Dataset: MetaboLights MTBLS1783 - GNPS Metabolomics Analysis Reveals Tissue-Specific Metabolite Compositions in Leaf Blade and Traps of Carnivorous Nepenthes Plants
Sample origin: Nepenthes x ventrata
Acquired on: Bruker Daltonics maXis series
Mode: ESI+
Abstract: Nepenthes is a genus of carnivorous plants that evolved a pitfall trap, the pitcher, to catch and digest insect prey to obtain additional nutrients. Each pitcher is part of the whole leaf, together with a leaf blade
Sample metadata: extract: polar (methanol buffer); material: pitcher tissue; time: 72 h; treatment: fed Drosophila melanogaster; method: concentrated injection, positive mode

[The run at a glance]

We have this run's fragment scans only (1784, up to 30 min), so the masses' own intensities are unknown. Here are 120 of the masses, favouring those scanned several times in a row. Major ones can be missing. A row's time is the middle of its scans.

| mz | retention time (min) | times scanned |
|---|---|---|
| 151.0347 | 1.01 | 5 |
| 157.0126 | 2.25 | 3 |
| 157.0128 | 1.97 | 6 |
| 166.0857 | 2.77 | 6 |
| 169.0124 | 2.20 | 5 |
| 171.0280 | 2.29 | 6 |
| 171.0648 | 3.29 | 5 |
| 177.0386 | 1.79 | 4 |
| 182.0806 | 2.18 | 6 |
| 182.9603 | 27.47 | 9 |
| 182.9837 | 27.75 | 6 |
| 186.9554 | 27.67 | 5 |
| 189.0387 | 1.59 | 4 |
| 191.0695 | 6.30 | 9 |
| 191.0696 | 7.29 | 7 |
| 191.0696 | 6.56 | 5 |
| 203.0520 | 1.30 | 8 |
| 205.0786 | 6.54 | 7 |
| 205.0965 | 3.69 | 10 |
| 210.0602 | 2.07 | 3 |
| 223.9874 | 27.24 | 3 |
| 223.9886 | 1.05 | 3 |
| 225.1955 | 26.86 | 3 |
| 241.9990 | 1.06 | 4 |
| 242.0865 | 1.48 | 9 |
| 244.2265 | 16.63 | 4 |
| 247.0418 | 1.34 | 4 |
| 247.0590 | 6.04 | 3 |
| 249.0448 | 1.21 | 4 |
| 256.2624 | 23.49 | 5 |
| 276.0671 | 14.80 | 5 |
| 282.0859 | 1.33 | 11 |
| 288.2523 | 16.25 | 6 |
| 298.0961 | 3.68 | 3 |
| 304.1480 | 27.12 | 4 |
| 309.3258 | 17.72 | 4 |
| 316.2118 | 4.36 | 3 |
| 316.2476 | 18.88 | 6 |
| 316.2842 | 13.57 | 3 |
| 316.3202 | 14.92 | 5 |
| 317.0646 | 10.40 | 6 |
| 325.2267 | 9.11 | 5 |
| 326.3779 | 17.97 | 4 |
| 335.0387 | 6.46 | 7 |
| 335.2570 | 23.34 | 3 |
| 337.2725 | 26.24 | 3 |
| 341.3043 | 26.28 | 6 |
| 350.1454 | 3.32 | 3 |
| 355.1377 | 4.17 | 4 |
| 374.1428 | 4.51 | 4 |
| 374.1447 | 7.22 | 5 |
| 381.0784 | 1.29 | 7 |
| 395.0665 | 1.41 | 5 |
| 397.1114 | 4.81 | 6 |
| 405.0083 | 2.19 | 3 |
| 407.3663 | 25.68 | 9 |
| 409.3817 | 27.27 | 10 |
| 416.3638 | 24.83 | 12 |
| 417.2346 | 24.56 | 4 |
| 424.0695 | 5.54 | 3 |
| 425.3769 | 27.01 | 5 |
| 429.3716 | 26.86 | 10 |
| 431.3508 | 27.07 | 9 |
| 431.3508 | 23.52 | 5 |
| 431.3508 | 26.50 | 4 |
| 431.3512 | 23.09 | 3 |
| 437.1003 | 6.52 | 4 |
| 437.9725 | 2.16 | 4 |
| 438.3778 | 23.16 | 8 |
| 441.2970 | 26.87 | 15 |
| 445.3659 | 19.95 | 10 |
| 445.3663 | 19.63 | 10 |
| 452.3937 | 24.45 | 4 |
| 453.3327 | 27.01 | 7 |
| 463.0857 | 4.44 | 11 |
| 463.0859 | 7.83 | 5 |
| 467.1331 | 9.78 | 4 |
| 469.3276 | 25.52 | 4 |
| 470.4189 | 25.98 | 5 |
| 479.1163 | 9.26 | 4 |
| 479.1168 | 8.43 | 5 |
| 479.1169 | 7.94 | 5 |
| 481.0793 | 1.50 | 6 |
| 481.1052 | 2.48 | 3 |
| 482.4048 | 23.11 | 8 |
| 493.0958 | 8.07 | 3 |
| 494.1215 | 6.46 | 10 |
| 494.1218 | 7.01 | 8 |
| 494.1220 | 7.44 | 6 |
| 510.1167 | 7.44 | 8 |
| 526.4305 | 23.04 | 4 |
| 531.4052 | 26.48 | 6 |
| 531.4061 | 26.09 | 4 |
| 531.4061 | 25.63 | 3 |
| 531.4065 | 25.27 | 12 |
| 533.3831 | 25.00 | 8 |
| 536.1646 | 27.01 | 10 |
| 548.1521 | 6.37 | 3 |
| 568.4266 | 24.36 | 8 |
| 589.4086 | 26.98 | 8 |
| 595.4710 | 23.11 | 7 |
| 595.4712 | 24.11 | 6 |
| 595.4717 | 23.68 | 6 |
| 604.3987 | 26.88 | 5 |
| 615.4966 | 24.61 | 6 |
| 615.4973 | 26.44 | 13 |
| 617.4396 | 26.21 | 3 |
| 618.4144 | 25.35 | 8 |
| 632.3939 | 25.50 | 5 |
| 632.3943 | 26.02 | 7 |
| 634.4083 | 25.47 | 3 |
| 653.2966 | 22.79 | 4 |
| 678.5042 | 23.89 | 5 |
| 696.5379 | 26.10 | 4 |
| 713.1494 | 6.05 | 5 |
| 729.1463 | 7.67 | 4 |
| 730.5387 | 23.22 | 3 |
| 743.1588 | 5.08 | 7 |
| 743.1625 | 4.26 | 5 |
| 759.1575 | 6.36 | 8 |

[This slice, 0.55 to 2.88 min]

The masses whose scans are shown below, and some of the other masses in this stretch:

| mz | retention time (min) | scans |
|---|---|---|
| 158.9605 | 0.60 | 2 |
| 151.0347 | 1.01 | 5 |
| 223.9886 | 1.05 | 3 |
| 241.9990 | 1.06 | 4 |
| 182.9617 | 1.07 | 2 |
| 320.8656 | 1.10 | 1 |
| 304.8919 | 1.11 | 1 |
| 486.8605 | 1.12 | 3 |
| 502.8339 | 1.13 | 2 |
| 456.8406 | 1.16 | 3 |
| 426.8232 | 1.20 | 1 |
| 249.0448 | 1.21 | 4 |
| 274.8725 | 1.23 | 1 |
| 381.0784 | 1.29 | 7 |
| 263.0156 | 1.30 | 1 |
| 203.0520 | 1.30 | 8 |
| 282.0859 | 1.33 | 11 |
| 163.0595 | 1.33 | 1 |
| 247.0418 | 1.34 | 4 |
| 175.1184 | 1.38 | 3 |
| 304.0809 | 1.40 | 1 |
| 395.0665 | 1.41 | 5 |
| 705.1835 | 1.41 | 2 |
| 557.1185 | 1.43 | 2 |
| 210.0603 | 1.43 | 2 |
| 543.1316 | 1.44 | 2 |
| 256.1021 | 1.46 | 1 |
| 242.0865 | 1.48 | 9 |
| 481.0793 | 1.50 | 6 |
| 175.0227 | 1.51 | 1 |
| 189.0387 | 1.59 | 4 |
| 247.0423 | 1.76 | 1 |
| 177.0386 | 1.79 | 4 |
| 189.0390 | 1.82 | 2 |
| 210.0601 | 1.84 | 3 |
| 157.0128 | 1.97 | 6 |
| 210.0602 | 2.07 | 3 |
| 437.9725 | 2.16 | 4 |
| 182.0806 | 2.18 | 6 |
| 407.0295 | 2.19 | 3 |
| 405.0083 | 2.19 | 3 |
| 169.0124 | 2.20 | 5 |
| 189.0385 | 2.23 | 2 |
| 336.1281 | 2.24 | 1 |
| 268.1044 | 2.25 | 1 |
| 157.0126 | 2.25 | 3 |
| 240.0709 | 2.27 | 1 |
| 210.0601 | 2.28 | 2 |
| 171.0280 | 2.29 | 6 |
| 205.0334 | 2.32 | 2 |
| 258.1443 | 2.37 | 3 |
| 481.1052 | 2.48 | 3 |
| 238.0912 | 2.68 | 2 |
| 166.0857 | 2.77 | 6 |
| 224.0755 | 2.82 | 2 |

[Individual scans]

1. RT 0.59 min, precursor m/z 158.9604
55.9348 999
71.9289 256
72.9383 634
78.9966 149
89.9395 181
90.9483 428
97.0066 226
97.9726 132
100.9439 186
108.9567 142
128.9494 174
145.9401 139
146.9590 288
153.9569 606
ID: Likely inorganic or metal-containing ion.

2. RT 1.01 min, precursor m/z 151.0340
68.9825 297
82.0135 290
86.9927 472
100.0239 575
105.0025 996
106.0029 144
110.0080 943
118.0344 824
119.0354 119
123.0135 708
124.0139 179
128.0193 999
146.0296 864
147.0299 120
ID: Reads as magnesium adduct ion (MgC5H7N2O2+). A better scan would help confirm this.

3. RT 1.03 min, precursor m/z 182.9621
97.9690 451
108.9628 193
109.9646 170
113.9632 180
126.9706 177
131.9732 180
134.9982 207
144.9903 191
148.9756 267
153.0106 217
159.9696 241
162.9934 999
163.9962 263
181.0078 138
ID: Likely inorganic or metal-containing ion.

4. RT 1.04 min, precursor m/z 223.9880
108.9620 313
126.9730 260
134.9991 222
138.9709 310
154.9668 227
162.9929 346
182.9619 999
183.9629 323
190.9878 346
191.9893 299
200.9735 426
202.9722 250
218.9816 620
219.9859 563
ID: Likely inorganic or metal-containing ion.

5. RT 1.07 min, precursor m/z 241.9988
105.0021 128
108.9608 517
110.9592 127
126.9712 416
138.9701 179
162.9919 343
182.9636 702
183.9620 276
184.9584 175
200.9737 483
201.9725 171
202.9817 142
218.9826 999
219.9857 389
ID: Likely inorganic or metal-containing ion.

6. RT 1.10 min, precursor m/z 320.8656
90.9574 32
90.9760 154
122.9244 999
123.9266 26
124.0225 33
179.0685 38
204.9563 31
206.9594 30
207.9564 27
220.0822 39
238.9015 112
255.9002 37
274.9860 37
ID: Likely inorganic or metal-containing ion.

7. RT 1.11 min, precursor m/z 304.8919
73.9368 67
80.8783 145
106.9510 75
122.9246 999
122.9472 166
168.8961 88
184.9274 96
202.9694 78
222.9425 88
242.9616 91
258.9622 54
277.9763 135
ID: Likely inorganic or metal-containing ion.

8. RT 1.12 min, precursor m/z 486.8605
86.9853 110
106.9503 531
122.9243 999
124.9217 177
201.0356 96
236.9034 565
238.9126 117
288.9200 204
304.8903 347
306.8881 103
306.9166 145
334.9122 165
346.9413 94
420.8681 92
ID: Likely inorganic or metal-containing ion.

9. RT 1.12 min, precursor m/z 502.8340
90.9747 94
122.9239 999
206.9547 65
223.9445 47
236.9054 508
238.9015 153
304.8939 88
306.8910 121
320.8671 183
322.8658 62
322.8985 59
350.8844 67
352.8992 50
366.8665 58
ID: Likely inorganic or metal-containing ion.

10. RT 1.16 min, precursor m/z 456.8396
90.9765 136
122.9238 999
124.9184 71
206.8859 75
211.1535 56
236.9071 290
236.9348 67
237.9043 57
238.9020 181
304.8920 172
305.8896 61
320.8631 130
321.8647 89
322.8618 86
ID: Likely inorganic or metal-containing ion.

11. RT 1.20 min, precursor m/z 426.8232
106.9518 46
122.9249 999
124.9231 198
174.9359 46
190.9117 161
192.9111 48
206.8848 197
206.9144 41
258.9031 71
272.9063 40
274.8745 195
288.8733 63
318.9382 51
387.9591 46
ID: Likely inorganic or metal-containing ion.

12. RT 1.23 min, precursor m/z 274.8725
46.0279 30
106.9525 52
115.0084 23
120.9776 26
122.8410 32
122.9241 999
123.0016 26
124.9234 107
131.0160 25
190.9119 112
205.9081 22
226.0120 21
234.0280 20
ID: Likely inorganic or metal-containing ion.

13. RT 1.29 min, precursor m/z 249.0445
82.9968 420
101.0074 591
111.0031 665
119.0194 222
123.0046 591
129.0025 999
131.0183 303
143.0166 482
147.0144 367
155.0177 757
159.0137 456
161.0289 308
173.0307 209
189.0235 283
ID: Mass differences fit C2H4O2 to 189.0235.

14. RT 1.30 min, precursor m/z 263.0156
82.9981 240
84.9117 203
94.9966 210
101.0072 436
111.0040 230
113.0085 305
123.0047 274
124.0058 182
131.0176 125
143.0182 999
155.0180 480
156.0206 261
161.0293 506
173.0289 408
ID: Best ion formula, uncertain: C7H12KO8+. Another ion of the same compound would help confirm this.

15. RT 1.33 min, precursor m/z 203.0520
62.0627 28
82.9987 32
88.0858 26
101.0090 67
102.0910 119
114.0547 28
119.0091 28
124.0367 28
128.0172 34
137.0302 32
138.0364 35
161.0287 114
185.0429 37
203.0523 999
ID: No annotation.

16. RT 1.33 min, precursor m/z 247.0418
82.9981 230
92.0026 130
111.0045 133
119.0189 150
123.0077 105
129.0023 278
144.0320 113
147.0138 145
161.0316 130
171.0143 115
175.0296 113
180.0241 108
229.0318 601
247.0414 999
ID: Best ion formula, uncertain: C7H12NaO8+. A better scan would help confirm this.

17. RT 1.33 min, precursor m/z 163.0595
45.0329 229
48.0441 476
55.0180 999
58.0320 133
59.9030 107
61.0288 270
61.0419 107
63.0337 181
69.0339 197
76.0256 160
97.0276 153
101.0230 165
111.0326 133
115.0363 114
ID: Composition C6H11O5+; not identified further.
Annotated peaks:
- 45.0329 C2H5O+
- 55.0180 C3H3O+
- 61.0288 C2H5O2+
- 69.0339 C4H5O+ (loss of C2H6O4)
- 97.0276 C5H5O2+
- 101.0230 C4H5O3+ (loss of C2H6O2)

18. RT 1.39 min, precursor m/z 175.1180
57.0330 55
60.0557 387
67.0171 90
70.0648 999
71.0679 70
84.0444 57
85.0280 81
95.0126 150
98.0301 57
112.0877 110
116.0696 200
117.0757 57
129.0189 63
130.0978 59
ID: [M+H]+ of C6H14N4O2. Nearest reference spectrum Arginine, OC(=O)C(N)CCCNC(=N)N; the fit is partial, so an isomer is as likely. (Carboxylic acids and derivatives).
Annotated peaks:
- 70.0648 C4H8N+
- 116.0696 C5H10NO2+ (loss of CH5N3)
- 130.0978 C5H12N3O+ (loss of CH3NO)

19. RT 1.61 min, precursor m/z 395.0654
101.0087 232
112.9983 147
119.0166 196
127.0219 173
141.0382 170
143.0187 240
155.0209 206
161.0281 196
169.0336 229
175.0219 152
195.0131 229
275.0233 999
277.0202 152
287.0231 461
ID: No annotation.

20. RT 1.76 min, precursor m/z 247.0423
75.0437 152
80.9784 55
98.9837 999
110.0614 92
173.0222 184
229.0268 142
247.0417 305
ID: C7H12NaO8+; most likely C7H12O8 as [M+Na]+. No structure assigned. Another ion of the same compound would help confirm this.
Annotated peaks:
- 75.0437 C3H7O2+
- 247.0417 C7H12NaO8+ precursor

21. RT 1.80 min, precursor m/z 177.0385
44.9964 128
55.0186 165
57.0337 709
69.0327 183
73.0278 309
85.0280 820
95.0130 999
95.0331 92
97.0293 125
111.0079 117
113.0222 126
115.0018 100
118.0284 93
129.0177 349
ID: Tentative: Ascorbic acid (C6H8O6, [M+H]+), O=C1OC(C(O)CO)C(O)=C1O, or a close isomer. The spectrum does not separate it from OCC(O)c1oc(O)c(O)c1O. (Organoheterocyclic compounds / Dihydrofurans).
Annotated peaks:
- 44.9964 CHO2+
- 55.0186 C3H3O+
- 57.0337 C3H5O+
- 69.0327 C4H5O+
- 73.0278 C3H5O2+
- 85.0280 C4H5O2+ (loss of C2H4O4)
- 95.0130 C5H3O2+
- 111.0079 C5H3O3+
- 113.0222 C5H5O3+ (loss of CH2O2 + H2O)
- 129.0177 C5H5O4+ (loss of CH4O2)

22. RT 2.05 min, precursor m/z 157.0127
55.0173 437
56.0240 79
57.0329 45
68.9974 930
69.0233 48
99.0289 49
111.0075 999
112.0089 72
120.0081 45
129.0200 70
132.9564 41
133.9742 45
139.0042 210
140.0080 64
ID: Composition C6H5O5+; not identified further. A better scan would help confirm this.
Annotated peaks:
- 55.0173 C3H3O+
- 57.0329 C3H5O+ (loss of C3O4)
- 68.9974 C3HO2+ (loss of C3H4O3)
- 111.0075 C5H3O3+ (loss of CH2O2)
Structure candidates for C6H8O7 [M+H-2H2O]+, most likely first:
- Citric acid, O=C(O)CC(O)(CC(=O)O)C(=O)O, p=0.21
- none of these, p=0.79

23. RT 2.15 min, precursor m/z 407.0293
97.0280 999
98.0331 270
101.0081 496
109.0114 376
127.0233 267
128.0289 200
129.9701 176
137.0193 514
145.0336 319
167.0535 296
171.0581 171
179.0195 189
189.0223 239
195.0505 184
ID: Formula C18H9F3N2O4S ([M+H]+), rings plus double bonds: 14. No structure assigned.
Annotated peaks:
- 97.0280 C5H5O2+
- 137.0193 C8H3F2+

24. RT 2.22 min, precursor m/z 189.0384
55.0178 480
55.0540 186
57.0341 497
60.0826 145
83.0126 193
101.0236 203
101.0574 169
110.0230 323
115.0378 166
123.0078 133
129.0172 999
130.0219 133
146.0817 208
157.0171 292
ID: Composition C7H9O6+; not identified further.
Annotated peaks:
- 55.0178 C3H3O+
- 55.0540 C4H7+
- 57.0341 C3H5O+
- 83.0126 C4H3O2+
- 101.0236 C4H5O3+ (loss of C3H4O3)
- 115.0378 C5H7O3+ (loss of C2H2O3)
- 129.0172 C5H5O4+ (loss of C2H4O2)
Structure candidates for C7H8O6 [M+H]+, most likely first:
- methyl 5-hydroxy-3,4-dioxooxane-2-carboxylate, COC(=O)C1OCC(O)C(=O)C1=O, p=0.20
- 2-(methoxycarbonylmethyl)but-2-enedioic acid, COC(=O)CC(=CC(=O)O)C(=O)O, p=0.10
- none of these, p=0.70

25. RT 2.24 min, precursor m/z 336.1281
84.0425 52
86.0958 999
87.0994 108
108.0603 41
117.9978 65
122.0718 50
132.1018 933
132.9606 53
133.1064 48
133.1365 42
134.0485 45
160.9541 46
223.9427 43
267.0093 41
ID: Low-mass fragments fit 132.1018 C6H14NO2+, 86.0958 C5H12N+. Often a marker: 86.0958 (leucine or isoleucine immonium); isomers are possible.

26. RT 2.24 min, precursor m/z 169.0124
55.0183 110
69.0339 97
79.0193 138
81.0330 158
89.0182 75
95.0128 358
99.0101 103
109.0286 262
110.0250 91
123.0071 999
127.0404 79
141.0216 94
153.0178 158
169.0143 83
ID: Composition C7H5O5+; not identified further.
Annotated peaks:
- 55.0183 C3H3O+
- 69.0339 C4H5O+ (loss of C3O4)
- 81.0330 C5H5O+ (loss of C2O4)
- 95.0128 C5H3O2+ (loss of C2H2O3)
- 169.0143 C7H5O5+ precursor

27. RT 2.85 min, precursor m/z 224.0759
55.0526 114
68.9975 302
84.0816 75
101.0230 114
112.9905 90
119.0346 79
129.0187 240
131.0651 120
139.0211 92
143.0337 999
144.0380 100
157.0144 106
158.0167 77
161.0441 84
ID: Composition C7H14NO7+; not identified further. Likely class: Carboxylic acids and derivatives.
Annotated peaks:
- 68.9975 C3HO2+
- 101.0230 C4H5O3+
- 119.0346 C4H7O4+
- 129.0187 C5H5O4+
- 143.0337 C6H7O4+
- 161.0441 C6H9O5+ (loss of CH5NO2)
Structure candidates for C7H10O7 [M+NH4]+, most likely first:
- 3-Hydroxy-3-(methoxycarbonyl)pentanedioic acid, COC(=O)C(O)(CC(=O)O)CC(=O)O, p=0.15
- none of these, p=0.85

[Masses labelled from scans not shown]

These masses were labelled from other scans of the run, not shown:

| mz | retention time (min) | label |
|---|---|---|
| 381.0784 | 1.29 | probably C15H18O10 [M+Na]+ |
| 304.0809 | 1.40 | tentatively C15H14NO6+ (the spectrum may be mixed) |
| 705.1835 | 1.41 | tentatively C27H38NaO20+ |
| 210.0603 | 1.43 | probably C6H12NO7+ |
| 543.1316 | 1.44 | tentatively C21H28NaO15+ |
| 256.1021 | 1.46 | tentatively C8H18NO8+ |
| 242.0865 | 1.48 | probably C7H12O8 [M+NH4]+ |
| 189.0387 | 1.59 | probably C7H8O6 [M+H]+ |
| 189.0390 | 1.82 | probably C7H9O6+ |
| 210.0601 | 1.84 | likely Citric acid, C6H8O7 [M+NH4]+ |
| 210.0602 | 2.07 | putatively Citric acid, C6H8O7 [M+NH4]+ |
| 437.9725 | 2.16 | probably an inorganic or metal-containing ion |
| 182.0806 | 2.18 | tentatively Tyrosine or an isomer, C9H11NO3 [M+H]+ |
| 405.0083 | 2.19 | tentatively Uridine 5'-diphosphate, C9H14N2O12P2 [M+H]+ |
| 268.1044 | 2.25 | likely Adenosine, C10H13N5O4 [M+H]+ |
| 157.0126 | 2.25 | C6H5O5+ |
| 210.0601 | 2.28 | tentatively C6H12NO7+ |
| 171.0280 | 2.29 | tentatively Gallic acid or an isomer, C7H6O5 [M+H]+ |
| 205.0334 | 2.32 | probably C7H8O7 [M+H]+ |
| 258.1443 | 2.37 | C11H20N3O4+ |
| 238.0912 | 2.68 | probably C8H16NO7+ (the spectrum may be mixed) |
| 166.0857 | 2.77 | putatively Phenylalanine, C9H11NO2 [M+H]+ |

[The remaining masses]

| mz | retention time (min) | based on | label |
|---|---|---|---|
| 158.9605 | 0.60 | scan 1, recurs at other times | probably an inorganic or metal-containing ion (perhaps background, or a peak's tail) |
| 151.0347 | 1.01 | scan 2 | probably a magnesium adduct ion |
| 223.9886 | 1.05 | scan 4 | probably an inorganic or metal-containing ion |
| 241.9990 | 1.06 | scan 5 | probably an inorganic or metal-containing ion |
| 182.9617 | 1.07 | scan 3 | probably an inorganic or metal-containing ion |
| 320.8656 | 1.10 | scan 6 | probably an inorganic or metal-containing ion |
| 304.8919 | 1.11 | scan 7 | probably an inorganic or metal-containing ion |
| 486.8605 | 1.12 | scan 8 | probably an inorganic or metal-containing ion |
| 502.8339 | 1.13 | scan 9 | probably an inorganic or metal-containing ion |
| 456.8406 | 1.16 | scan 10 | probably an inorganic or metal-containing ion |
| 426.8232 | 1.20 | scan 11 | probably an inorganic or metal-containing ion |
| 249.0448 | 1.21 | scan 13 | unassigned |
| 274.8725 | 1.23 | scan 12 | probably an inorganic or metal-containing ion |
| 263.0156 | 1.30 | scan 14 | tentatively C7H12KO8+ |
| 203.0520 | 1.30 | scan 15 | unassigned |
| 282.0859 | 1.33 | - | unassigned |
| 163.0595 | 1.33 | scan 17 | C6H11O5+ |
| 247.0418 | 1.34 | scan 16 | tentatively C7H12NaO8+ |
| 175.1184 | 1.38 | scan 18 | tentatively Arginine or an isomer, C6H14N4O2 [M+H]+ |
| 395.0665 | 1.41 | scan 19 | unassigned |
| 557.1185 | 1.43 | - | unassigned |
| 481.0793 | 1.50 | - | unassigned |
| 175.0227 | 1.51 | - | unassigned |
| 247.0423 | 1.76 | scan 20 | probably C7H12O8 [M+Na]+ |
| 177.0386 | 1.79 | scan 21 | tentatively Ascorbic acid or an isomer, C6H8O6 [M+H]+ |
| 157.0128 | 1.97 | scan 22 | probably C6H5O5+ |
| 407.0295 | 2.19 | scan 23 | probably C18H9F3N2O4S [M+H]+ |
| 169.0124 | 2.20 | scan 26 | C7H5O5+ |
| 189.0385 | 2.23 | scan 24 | C7H9O6+ |
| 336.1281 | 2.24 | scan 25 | unassigned |
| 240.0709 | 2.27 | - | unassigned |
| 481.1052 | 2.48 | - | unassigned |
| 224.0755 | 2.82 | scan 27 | C7H14NO7+ |